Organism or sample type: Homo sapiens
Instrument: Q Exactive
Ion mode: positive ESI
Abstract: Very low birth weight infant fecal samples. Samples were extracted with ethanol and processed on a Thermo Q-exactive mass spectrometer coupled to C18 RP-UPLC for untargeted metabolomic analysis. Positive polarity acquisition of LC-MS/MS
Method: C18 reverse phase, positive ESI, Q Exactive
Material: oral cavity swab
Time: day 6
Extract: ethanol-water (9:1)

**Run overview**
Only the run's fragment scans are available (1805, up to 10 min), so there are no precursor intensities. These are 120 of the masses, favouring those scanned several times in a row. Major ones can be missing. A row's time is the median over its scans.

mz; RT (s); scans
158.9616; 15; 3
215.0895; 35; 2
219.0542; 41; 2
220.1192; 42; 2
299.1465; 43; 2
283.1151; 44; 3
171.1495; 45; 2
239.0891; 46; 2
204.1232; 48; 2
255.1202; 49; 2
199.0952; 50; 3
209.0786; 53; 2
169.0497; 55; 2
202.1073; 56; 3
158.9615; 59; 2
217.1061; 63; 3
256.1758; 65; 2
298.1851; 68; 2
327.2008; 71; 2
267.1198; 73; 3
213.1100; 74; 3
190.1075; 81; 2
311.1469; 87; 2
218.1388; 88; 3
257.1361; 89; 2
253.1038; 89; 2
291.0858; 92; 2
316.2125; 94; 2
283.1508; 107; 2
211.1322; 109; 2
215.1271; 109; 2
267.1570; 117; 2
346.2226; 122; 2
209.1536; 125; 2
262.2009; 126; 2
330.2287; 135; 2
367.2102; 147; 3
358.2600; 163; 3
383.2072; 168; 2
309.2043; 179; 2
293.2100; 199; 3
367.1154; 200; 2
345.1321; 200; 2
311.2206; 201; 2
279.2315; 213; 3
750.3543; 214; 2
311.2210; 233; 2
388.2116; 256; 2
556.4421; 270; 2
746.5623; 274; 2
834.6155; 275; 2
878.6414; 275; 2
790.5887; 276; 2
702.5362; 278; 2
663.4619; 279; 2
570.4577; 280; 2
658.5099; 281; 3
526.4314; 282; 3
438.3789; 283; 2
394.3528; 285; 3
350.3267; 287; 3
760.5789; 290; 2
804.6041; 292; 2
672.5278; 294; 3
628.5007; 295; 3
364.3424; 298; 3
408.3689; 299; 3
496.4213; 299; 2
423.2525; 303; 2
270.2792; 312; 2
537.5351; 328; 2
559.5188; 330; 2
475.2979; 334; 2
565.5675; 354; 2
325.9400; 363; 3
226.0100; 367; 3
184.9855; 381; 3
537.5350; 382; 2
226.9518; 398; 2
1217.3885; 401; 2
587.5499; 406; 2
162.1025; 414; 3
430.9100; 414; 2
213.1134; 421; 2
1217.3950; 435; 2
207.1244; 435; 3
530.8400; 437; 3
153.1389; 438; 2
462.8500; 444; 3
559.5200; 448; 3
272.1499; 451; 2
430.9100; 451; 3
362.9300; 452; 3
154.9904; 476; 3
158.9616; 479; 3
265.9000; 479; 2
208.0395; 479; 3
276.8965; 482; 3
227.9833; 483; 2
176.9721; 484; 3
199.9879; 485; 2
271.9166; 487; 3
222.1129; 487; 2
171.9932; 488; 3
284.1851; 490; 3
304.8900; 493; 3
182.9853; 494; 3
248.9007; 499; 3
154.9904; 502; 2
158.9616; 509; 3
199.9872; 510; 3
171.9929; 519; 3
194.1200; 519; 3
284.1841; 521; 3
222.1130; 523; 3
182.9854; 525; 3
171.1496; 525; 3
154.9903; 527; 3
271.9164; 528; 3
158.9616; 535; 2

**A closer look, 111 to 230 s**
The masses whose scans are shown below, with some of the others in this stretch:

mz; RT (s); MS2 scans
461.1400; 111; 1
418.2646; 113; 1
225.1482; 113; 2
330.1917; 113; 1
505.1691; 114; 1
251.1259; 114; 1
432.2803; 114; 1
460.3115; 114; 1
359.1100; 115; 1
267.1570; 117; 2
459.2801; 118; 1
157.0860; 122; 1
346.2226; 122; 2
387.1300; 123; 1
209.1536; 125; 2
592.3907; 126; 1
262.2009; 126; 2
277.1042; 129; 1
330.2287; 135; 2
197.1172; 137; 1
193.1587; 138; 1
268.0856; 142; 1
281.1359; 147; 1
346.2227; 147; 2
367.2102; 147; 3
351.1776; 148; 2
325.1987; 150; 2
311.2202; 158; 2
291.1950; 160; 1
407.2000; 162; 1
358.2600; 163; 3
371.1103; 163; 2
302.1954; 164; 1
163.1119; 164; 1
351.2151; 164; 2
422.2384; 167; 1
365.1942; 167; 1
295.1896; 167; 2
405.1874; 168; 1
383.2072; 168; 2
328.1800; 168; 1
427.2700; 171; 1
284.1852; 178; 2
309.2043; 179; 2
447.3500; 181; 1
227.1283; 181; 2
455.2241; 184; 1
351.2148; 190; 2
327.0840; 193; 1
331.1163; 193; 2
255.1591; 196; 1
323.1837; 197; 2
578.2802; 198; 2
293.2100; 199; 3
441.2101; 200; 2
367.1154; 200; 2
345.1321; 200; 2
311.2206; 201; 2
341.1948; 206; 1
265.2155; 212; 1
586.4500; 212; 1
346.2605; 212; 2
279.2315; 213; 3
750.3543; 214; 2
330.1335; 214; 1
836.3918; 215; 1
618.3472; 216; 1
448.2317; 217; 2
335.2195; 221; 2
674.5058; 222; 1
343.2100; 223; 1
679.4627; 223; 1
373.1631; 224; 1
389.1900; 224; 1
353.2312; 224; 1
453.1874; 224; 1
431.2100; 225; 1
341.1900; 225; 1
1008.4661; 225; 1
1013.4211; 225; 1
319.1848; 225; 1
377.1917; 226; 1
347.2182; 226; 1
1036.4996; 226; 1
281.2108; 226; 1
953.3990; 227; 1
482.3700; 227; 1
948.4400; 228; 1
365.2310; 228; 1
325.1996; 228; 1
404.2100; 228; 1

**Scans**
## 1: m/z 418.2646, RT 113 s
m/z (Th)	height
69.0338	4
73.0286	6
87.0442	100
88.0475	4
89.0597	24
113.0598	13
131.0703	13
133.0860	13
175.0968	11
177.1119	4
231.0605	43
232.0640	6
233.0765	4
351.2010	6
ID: Fragments: 131.0703 C6H11O3+, 89.0597 C4H9O2+, 87.0442 C4H7O2+. Likely formula C17H36O10 ([M+NH4]+, ion C17H40NO10+). Estimated probability 0.75.
Chance of each structure for C17H36O10 [M+NH4]+: COC(O)COCCOCCOCCOCCOCCOCCOCCO: 0.16; none of these: 0.84

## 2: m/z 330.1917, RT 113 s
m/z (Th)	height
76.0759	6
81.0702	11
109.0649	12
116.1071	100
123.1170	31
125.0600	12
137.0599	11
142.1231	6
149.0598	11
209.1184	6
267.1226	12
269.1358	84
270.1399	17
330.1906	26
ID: Fragments: 267.1226 C14H19O5+, 123.1170 C9H15+, 116.1071 C6H14NO+, 109.0649 C7H9O+. Ion formula probably C16H28NO6+. Estimated probability 0.85.

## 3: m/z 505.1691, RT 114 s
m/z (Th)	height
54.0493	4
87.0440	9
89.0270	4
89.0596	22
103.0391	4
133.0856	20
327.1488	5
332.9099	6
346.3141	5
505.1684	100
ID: Likely formula C23H30O11 ([M+Na]+, ion C23H30NaO11+). Another ion of the same compound would help confirm this. Estimated probability 0.85.

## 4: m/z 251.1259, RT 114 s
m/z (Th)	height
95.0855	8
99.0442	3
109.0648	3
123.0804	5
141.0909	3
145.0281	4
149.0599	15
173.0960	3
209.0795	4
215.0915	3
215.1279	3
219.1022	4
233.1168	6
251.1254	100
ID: Precursor loses C3H6 to 209.0795. Likely formula C12H20O4 ([M+Na]+, ion C12H20NaO4+). This scan alone may not settle the call. Estimated probability 0.83.

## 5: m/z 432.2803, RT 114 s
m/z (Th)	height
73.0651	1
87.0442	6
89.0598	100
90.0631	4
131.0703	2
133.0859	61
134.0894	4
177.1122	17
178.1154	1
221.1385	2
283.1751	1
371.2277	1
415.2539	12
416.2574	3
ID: Precursor loses NH3 to 415.2539. Assigned ions: 177.1122 C8H17O4+, 133.0859 C6H13O3+, 89.0598 C4H9O2+. [M+NH4]+ of C18H38O10, probably Nonaethylene glycol, OCCOCCOCCOCCOCCOCCOCCOCCOCCO. Estimated probability 0.88.
Chance of each structure for C18H38O10 [M+NH4]+: Nonaethylene glycol, OCCOCCOCCOCCOCCOCCOCCOCCOCCO: 0.88; none of these: 0.12

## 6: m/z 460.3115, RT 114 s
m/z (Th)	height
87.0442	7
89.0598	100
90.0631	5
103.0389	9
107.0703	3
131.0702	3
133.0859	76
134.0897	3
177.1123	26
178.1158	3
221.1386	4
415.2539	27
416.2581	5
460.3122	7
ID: Precursor loses C2H7N to 415.2539. Assigned product ions: 415.2539 C18H39O10+, 177.1123 C8H17O4+, 133.0859 C6H13O3+, 103.0389 C4H7O3+, 89.0598 C4H9O2+, 87.0442 C4H7O2+. [M+NH4]+ of C20H42O10; best candidate, uncertain: PEG-10EO, CCOCCOCCOCCOCCOCCOCCOCCOCCOCCO. Estimated probability 0.55.
Chance of each structure for C20H42O10 [M+NH4]+: PEG-10EO, CCOCCOCCOCCOCCOCCOCCOCCOCCOCCO: 0.55; none of these: 0.45

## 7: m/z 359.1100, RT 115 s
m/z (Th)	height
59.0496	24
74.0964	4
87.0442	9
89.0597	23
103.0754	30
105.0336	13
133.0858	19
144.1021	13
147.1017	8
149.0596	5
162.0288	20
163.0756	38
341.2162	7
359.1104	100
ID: Small ions: 89.0597 C4H9O2+, 87.0442 C4H7O2+, 74.0964 C4H12N+, 59.0496 C3H7O+.

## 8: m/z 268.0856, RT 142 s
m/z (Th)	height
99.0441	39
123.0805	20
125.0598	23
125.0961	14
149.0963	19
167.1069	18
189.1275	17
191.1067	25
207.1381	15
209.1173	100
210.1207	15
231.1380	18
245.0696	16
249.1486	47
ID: No confident match or formula.

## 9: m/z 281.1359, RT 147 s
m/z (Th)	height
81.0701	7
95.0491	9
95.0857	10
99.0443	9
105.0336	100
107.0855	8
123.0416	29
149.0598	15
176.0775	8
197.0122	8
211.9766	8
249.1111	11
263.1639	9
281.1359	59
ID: Precursor loses CH4O to 249.1111. Small ions: 107.0855 C8H11+, 99.0443 C5H7O2+, 95.0857 C7H11+, 81.0701 C6H9+.

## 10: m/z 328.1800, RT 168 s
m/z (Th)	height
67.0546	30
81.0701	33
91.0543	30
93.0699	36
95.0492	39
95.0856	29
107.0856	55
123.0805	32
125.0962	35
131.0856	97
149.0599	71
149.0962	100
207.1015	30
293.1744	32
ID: Small ions: 131.0856 C10H11+, 107.0856 C8H11+, 93.0699 C7H9+, 91.0543 C7H7+, 81.0701 C6H9+.

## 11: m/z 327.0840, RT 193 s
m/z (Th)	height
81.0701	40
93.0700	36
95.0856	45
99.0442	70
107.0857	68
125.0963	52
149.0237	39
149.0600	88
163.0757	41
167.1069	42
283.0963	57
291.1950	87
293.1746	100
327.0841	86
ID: Small ions: 107.0857 C8H11+, 95.0856 C7H11+, 93.0700 C7H9+, 81.0701 C6H9+.

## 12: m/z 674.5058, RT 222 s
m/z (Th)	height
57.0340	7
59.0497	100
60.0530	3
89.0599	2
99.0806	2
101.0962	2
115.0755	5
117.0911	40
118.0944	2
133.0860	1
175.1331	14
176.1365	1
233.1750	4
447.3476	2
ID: Assigned ions: 117.0911 C6H13O2+, 59.0497 C3H7O+. C33H68O12, seen as [M+NH4]+; assigned to PPG (11), CC(O)COC(C)COC(C)COC(C)COC(C)COC(C)COC(C)COC(C)COC(C)COC(C)COC(C)CO. Estimated probability 0.94.
Chance of each structure for C33H68O12 [M+NH4]+: PPG (11), CC(O)COC(C)COC(C)COC(C)COC(C)COC(C)COC(C)COC(C)COC(C)COC(C)COC(C)CO: 0.94; none of these: 0.06

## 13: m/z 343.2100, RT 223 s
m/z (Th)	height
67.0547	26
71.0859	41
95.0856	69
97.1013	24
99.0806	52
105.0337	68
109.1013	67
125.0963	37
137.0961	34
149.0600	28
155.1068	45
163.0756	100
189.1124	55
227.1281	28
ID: Assigned ions: 163.0756 C10H11O2+, 105.0337 C7H5O+, 95.0856 C7H11+. Likely formula C18H30O6 ([M+H]+, ion C18H31O6+). Estimated probability 0.81.

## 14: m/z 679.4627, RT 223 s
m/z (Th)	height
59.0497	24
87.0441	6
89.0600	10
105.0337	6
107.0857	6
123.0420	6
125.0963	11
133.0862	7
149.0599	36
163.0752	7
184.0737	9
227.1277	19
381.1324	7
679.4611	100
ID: Comes out with scan 12, and the two masses fit one molecule, C33H68O12, as [M+NH4]+ there and [M+Na]+ here. [M+Na]+ of C33H68O12; best candidate, uncertain: PPG (11), CC(O)COC(C)COC(C)COC(C)COC(C)COC(C)COC(C)COC(C)COC(C)COC(C)COC(C)CO. Another ion of the same compound would help confirm this. Estimated probability 0.56.

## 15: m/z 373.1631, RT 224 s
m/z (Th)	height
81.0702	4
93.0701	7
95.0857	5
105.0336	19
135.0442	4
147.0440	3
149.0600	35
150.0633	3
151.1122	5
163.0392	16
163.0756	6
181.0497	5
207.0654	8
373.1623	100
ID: Peaks explained: 207.0654 C11H11O4+, 163.0392 C9H7O3+, 149.0600 C9H9O2+, 105.0336 C7H5O+. Likely formula C21H24O6 ([M+H]+, ion C21H25O6+). Estimated probability 0.71.

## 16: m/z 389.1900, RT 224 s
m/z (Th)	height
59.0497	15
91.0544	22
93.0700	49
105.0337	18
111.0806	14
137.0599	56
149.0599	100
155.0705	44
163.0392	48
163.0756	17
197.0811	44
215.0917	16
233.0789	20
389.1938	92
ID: Small ions: 93.0700 C7H9+, 91.0544 C7H7+, 59.0497 C3H7O+.

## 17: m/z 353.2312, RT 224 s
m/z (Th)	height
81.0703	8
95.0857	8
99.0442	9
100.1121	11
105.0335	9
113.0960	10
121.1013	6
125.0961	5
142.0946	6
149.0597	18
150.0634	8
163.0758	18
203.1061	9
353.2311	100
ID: Likely formula C20H32O5 ([M+H]+, ion C20H33O5+). This scan alone may not settle the call. Estimated probability 0.75.

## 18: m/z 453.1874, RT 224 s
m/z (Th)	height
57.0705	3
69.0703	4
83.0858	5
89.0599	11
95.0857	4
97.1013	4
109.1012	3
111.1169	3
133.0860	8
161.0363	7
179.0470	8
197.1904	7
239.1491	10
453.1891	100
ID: Ion formula probably C24H30NaO7+. Another ion of the same compound would help confirm this. Estimated probability 0.69.

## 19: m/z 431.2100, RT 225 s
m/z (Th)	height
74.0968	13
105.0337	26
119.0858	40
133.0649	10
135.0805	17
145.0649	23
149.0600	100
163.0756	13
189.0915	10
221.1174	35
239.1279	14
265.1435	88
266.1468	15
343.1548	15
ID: Small ions: 119.0858 C9H11+, 74.0968 C4H12N+.

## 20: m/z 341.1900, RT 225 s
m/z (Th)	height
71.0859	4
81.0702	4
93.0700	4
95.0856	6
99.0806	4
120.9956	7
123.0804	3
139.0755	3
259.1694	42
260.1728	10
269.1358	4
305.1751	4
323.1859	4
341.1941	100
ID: Small ions: 95.0856 C7H11+, 93.0700 C7H9+, 81.0702 C6H9+, 71.0859 C5H11+.

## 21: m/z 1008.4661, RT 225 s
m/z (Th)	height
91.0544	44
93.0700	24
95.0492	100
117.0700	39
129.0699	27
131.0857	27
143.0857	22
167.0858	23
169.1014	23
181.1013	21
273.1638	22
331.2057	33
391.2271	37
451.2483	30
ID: Small ions: 131.0857 C10H11+, 129.0699 C10H9+, 117.0700 C9H9+, 93.0700 C7H9+, 91.0544 C7H7+.

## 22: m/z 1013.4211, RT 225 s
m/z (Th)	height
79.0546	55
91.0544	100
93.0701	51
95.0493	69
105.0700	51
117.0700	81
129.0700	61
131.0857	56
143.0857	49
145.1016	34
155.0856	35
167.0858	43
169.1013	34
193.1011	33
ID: Small ions: 131.0857 C10H11+, 129.0700 C10H9+, 117.0700 C9H9+, 91.0544 C7H7+, 79.0546 C6H7+.

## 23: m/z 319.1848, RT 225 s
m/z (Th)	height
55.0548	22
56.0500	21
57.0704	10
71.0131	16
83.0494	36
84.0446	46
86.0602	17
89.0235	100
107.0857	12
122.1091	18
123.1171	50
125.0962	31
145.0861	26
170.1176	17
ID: Ion formula probably C14H27N2O6+. Another ion of the same compound would help confirm this. Estimated probability 0.51.

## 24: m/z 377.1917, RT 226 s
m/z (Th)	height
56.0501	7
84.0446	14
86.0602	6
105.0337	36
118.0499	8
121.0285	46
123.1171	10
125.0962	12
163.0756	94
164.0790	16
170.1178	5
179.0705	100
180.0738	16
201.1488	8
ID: Small ions: 123.1171 C9H15+, 118.0499 C4H8NO3+, 86.0602 C4H8NO+, 84.0446 C4H6NO+, 56.0501 C3H6N+.

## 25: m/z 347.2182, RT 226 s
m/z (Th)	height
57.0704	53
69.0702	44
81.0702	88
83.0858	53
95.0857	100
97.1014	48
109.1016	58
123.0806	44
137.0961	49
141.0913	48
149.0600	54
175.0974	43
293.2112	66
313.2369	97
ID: Likely formula C19H32O4 ([M+Na]+, ion C19H32NaO4+). This scan alone may not settle the call. Estimated probability 0.75.

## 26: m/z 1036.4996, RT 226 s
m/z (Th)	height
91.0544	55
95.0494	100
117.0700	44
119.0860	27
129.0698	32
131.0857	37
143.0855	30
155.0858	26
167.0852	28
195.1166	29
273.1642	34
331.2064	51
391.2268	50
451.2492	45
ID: Small ions: 143.0855 C11H11+, 131.0857 C10H11+, 129.0698 C10H9+, 117.0700 C9H9+, 91.0544 C7H7+.

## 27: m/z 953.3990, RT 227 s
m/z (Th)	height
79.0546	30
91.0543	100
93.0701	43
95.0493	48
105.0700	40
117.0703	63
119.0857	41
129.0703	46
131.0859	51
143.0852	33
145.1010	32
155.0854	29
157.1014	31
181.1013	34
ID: Small ions: 131.0859 C10H11+, 129.0703 C10H9+, 117.0703 C9H9+, 93.0701 C7H9+, 91.0543 C7H7+.

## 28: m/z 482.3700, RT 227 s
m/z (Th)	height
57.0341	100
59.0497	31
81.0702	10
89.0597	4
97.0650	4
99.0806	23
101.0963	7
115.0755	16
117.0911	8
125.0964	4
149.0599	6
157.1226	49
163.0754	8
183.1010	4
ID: Fragment formulas: 157.1226 C9H17O2+, 99.0806 C6H11O+, 59.0497 C3H7O+, 57.0341 C3H5O+. Likely formula C24H48O8 ([M+NH4]+, ion C24H52NO8+). Estimated probability 0.86.
Chance of each structure for C24H48O8 [M+NH4]+: C=CCOCC(C)OCC(C)OCC(C)OCC(C)OCC(C)OCC(C)OCC(C)O (in silico): 0.10; 1,5,9,13,17,21,25,29-octaoxacyclodotriacontane, C1COCCCOCCCOCCCOCCCOCCCOCCCOCCCOC1: 0.08; none of these: 0.82

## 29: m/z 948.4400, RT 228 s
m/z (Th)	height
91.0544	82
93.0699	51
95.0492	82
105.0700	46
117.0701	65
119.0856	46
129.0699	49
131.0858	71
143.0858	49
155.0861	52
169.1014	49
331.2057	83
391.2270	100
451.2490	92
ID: Small ions: 155.0861 C12H11+, 131.0858 C10H11+, 117.0701 C9H9+, 93.0699 C7H9+, 91.0544 C7H7+.

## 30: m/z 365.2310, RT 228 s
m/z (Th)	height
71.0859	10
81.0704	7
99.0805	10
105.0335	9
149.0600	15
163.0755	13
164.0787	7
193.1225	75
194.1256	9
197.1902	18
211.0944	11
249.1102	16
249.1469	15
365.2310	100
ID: Ion formula probably C19H34NaO5+. Another ion of the same compound would help confirm this. Estimated probability 0.71.

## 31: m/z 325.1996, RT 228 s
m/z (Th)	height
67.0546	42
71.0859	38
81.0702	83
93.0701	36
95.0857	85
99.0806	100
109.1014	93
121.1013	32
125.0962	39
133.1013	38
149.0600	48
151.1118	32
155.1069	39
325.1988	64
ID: Small ions: 109.1014 C8H13+, 95.0857 C7H11+, 81.0702 C6H9+, 71.0859 C5H11+, 67.0546 C5H7+. Tentative formulas, best first: C18H29O5+, score 0.46. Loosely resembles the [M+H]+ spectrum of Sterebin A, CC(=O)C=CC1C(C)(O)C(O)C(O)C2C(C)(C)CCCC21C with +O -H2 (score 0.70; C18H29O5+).

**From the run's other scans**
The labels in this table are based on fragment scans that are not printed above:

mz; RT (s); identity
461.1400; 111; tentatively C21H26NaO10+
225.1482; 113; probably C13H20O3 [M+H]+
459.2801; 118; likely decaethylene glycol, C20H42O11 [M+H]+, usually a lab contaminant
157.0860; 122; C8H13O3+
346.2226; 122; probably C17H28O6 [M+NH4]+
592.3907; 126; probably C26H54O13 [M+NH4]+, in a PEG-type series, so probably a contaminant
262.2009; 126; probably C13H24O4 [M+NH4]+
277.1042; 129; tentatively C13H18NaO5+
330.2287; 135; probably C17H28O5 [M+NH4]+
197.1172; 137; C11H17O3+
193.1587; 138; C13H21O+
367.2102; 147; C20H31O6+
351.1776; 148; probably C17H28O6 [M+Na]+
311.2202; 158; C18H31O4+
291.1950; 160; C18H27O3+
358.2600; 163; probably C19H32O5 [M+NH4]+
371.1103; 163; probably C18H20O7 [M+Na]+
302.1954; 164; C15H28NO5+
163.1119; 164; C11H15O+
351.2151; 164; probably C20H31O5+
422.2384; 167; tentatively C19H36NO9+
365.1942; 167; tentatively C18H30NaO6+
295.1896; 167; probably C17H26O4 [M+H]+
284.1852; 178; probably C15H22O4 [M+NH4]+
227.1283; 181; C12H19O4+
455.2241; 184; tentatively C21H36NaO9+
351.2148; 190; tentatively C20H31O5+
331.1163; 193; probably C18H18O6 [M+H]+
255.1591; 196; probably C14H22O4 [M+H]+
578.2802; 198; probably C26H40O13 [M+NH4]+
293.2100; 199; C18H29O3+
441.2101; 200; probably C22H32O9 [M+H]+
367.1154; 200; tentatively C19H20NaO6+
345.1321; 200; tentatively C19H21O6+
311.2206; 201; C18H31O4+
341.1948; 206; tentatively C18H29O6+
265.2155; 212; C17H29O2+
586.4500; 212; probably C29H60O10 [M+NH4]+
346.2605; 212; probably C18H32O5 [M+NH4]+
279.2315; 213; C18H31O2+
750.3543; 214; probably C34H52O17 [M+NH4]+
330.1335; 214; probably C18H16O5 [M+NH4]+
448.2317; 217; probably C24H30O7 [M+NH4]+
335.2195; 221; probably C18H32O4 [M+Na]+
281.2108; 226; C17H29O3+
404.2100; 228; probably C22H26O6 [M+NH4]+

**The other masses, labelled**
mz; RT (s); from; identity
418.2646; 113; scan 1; probably C17H36O10 [M+NH4]+
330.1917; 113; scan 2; tentatively C16H28NO6+
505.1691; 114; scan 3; probably C23H30O11 [M+Na]+
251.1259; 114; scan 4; probably C12H20O4 [M+Na]+
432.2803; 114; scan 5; likely Nonaethylene glycol, C18H38O10 [M+NH4]+, usually a lab contaminant
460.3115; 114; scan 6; tentatively PEG-10EO, C20H42O10 [M+NH4]+, usually a lab contaminant
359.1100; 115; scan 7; not assigned
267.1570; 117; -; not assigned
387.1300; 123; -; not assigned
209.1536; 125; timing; probably [M+H-2H2O]+ of the molecule that gives 262.2009 (C13H24O4)
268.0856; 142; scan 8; not assigned
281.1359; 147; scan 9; not assigned
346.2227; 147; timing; probably [M+NH4]+ of the molecule that gives 351.1776 (C17H28O6)
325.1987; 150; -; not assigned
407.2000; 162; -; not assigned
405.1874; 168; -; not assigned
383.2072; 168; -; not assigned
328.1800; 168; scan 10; not assigned
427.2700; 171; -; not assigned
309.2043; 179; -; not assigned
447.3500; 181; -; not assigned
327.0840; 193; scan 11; not assigned
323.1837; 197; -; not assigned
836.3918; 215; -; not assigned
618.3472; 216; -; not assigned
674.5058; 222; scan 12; PPG (11), C33H68O12 [M+NH4]+, usually a lab contaminant
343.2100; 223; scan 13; probably C18H30O6 [M+H]+
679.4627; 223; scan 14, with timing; probably [M+Na]+ of the molecule that gives 674.5058 (PPG (11)), usually a lab contaminant
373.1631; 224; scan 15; probably C21H24O6 [M+H]+
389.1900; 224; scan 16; not assigned
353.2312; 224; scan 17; probably C20H32O5 [M+H]+
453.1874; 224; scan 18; tentatively C24H30NaO7+
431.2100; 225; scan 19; not assigned
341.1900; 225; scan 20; not assigned
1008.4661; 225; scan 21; not assigned
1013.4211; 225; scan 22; not assigned
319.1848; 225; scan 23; tentatively C14H27N2O6+
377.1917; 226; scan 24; not assigned
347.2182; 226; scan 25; probably C19H32O4 [M+Na]+
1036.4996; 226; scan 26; not assigned
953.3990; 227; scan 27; not assigned
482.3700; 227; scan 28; probably C24H48O8 [M+NH4]+
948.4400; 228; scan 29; not assigned
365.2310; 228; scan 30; tentatively C19H34NaO5+
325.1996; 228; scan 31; not assigned

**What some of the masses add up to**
- At 126 s, 2 masses probably come from one molecule, C13H24O4: 262.2009 [M+NH4]+ and 209.1536 [M+H-2H2O]+.
- At 148 s, 2 masses probably come from one molecule, C17H28O6: 351.1776 [M+Na]+ and 346.2227 [M+NH4]+.
- At 222 s, 2 masses probably come from one molecule, PPG (11) (C33H68O12), usually a lab contaminant: 674.5058 [M+NH4]+ and 679.4627 [M+Na]+.